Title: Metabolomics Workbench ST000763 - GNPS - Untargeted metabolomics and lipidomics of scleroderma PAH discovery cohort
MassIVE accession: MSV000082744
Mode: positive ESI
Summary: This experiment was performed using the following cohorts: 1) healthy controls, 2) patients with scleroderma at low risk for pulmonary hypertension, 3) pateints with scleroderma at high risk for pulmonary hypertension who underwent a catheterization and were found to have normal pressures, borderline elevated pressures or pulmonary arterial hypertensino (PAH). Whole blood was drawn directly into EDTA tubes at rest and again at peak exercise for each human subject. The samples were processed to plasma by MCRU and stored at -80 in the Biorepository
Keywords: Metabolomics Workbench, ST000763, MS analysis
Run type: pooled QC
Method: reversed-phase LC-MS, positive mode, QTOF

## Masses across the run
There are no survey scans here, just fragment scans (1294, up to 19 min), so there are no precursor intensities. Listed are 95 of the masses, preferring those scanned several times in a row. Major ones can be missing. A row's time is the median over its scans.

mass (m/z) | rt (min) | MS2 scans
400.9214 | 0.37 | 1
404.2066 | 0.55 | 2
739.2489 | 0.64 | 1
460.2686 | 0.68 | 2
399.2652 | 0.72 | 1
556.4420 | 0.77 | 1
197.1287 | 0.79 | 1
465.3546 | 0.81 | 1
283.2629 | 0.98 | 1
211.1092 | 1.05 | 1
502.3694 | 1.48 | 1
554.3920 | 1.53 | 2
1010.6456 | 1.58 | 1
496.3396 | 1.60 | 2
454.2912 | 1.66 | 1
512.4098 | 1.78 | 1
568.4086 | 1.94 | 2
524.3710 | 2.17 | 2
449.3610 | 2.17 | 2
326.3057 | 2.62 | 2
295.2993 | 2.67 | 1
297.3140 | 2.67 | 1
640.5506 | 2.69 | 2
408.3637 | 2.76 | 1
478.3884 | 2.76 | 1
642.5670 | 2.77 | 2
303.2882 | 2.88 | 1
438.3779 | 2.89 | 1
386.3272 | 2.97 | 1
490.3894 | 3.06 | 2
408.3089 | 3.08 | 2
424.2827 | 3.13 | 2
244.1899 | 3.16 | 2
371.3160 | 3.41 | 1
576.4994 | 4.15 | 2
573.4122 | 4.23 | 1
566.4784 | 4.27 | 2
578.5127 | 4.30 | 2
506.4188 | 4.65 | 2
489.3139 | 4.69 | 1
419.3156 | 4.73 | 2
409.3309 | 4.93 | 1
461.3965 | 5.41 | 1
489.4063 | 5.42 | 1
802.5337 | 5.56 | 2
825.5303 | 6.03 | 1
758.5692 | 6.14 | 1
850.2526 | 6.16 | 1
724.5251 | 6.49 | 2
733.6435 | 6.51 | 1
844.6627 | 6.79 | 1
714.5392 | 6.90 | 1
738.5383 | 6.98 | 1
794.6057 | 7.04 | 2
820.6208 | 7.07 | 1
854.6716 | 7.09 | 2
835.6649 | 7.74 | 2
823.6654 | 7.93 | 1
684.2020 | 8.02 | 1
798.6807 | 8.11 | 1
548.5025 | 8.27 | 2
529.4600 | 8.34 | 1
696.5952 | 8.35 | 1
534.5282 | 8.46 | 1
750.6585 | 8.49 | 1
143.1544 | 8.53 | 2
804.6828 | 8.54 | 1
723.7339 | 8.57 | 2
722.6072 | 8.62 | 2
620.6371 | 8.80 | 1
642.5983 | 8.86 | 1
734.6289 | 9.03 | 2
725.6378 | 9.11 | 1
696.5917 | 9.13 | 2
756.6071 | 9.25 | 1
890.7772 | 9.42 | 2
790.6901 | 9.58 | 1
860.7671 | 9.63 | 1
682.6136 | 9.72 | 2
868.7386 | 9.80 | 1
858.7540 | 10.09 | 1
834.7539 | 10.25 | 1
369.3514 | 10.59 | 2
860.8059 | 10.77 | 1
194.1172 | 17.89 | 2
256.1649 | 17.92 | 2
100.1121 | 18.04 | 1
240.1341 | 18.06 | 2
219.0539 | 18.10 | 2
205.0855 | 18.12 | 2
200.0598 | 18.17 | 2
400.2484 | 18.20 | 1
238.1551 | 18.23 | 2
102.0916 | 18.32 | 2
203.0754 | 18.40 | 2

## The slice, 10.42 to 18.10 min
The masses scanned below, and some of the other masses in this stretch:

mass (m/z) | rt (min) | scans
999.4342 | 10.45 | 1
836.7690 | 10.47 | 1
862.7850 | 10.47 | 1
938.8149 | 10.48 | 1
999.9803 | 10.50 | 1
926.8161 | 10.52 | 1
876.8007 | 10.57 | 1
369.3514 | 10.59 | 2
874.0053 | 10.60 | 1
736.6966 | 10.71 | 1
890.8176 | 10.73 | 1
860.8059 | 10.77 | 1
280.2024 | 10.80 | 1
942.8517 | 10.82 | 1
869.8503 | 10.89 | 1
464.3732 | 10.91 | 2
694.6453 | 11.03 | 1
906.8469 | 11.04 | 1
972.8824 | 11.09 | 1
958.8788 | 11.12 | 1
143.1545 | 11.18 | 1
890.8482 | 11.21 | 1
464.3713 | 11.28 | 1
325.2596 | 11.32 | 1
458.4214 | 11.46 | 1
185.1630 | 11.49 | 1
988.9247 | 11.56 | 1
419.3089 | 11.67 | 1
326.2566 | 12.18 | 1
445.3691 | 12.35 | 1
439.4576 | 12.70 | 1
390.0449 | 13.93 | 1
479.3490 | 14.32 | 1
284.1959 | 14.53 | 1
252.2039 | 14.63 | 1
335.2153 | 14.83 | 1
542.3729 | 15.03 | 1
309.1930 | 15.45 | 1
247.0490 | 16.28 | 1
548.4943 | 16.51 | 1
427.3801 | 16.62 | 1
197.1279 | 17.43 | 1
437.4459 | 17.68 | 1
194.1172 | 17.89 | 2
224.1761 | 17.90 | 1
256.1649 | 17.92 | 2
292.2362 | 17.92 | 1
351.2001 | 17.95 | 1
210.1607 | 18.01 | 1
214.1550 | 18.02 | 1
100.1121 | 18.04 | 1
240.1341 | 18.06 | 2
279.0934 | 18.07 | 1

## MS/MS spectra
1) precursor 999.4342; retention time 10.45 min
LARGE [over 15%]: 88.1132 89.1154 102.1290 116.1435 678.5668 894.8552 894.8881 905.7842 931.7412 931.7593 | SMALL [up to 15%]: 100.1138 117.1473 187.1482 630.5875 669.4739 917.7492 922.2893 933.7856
By mass alone: 116.1435 C7H18N+, 102.1290 C6H16N+, 88.1132 C5H14N+.

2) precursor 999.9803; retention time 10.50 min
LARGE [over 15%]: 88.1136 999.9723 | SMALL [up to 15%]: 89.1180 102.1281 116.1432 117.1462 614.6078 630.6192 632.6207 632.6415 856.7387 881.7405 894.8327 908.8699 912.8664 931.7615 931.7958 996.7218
By mass alone: 116.1432 C7H18N+, 102.1281 C6H16N+.

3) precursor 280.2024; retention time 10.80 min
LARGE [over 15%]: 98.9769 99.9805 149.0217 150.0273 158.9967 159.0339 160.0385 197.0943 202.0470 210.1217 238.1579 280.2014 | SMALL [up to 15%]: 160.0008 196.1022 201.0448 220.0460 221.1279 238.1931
Neutral losses: C2H2O to 238.1931.

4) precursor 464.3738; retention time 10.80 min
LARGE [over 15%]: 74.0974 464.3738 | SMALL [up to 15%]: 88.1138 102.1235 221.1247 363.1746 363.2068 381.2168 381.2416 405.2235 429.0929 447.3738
Tentative composition C28H50NO4+.

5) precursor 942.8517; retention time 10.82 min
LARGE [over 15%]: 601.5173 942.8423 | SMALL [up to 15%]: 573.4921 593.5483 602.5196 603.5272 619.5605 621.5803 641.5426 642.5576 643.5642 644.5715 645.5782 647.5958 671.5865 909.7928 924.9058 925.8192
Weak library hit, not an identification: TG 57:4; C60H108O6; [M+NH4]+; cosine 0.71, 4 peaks.

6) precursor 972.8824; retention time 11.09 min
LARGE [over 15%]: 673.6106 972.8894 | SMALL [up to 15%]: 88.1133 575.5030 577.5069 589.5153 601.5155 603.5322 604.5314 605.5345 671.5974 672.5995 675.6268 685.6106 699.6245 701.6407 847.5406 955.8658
Tentative composition C62H116NO6+. The selected precursor is its M+2 isotope peak.

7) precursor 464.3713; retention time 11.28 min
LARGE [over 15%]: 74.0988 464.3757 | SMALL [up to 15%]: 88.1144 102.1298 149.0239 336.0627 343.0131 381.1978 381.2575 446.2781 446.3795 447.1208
Composition C28H50NO4+; not identified further. This scan alone may not settle the call.

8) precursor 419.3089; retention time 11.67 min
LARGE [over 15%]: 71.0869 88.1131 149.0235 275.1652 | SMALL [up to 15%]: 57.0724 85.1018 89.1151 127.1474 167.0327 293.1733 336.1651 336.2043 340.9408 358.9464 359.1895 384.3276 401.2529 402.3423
By mass alone: 88.1131 C5H14N+, 85.1018 C6H13+.

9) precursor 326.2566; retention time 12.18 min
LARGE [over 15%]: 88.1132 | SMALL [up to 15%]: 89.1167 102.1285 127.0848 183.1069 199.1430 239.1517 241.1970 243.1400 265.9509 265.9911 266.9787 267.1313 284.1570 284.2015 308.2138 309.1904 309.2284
By mass alone: 88.1132 C5H14N+.

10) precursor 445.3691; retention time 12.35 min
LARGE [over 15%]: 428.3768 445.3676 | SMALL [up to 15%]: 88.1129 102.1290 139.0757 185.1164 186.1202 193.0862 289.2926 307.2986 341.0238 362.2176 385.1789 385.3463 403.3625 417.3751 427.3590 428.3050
Tentative composition C29H49O3+. This spectrum alone may not be enough to confirm it.

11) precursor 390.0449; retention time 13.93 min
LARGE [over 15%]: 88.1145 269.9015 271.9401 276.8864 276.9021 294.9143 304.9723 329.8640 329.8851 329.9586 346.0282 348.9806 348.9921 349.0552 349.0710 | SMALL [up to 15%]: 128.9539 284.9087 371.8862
Likely inorganic or metal-containing ion.

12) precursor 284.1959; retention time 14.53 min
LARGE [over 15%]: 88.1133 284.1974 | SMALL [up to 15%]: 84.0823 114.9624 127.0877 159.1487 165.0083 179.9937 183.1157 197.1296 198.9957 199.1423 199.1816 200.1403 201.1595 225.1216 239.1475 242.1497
Tentative formulas, best first: C14H26N3O3+, score 0.70. If right, neutral C14H25N3O3, [M+H]+. By mass alone: 88.1133 C5H14N+.

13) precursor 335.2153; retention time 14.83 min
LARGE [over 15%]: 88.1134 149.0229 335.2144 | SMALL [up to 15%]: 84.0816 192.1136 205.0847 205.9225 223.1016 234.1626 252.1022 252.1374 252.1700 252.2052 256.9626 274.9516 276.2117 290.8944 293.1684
By mass alone: 88.1134 C5H14N+, 84.0816 C5H10N+.

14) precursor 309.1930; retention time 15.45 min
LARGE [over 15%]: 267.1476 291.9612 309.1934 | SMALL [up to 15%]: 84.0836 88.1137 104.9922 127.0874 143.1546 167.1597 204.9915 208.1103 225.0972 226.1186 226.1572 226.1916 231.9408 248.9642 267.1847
Neutral losses: C2H2O to 267.1847, C3H6 to 267.1476. By mass alone: 143.1546 C8H19N2+, 127.0874 C6H11N2O+.

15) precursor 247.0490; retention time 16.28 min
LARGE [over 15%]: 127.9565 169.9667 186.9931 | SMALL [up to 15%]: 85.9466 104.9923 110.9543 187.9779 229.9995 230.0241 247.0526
Tentative formulas, best first: C7H11N4O4S+, score 0.87. If right, neutral C7H10N4O4S, [M+H]+.

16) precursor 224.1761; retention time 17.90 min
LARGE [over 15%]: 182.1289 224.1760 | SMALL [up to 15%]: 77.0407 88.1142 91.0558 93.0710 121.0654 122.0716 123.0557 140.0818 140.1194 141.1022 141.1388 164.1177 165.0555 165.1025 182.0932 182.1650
Tentatively N-hexyl-1,5-dimethylpyrazole-3-carboxamide, CCCCCCNC(=O)c1cc(C)n(C)n1 (C12H21N3O, [M+H]+).
Structure candidates for C12H21N3O [M+H]+, most likely first: N-hexyl-1,5-dimethylpyrazole-3-carboxamide, CCCCCCNC(=O)c1cc(C)n(C)n1: 0.56; not listed: 0.44

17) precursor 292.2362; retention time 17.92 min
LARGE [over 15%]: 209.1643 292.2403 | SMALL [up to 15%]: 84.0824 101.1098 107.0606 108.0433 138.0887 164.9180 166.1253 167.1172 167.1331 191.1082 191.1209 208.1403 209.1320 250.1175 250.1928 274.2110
No confident match or formula.

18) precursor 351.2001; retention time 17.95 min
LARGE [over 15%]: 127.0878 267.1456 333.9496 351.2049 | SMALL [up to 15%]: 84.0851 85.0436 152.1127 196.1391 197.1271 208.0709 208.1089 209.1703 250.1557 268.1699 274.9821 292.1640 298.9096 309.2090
By mass alone: 127.0878 C6H11N2O+.

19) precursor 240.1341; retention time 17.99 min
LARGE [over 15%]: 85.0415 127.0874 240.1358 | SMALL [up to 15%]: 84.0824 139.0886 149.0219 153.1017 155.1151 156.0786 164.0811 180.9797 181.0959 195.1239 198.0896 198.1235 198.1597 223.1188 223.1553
Neutral losses: C2H2O to 198.1235. By mass alone: 127.0874 C6H11N2O+.

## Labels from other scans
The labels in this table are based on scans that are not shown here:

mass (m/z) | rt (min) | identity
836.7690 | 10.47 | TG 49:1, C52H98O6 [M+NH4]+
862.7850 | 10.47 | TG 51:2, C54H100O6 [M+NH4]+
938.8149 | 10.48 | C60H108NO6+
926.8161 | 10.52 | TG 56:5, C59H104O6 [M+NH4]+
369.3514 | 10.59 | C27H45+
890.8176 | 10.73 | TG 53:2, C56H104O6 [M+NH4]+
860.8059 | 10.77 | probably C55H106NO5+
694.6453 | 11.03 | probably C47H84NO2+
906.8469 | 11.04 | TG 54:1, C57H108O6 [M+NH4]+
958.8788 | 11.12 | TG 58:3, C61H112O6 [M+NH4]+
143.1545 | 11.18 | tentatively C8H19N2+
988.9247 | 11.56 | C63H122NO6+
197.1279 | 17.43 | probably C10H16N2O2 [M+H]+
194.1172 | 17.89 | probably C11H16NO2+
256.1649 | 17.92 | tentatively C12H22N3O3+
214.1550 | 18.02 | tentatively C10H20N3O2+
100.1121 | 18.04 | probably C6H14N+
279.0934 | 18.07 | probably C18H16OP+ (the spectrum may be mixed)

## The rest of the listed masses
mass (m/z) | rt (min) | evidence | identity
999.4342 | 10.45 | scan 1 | unassigned
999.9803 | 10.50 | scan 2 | unassigned
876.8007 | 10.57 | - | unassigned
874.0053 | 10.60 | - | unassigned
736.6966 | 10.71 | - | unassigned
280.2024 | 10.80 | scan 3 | unassigned
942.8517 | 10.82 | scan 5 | unassigned
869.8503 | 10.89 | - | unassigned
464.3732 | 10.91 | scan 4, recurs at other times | tentatively C28H50NO4+ (perhaps background, or a peak's tail)
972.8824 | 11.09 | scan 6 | perhaps an isotope peak of C62H116NO6+
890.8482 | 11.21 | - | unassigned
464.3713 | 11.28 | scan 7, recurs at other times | probably C28H50NO4+ (perhaps background, or a peak's tail)
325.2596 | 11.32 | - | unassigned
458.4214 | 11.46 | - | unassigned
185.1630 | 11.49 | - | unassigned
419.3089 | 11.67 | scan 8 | unassigned
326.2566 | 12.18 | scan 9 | unassigned
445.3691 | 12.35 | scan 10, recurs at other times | tentatively C29H49O3+ (perhaps background, or a peak's tail)
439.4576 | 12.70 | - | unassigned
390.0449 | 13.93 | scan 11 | probably an inorganic or metal-containing ion
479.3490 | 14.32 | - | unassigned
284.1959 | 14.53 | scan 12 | unassigned
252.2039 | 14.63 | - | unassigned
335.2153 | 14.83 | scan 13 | unassigned
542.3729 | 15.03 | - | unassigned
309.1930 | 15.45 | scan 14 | unassigned
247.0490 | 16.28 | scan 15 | unassigned
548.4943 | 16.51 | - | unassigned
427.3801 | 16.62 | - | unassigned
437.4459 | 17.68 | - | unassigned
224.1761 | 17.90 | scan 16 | tentatively N-hexyl-1,5-dimethylpyrazole-3-carboxamide, C12H21N3O [M+H]+
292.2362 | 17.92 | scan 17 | unassigned
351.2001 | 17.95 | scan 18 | unassigned
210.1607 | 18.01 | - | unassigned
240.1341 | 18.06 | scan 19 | unassigned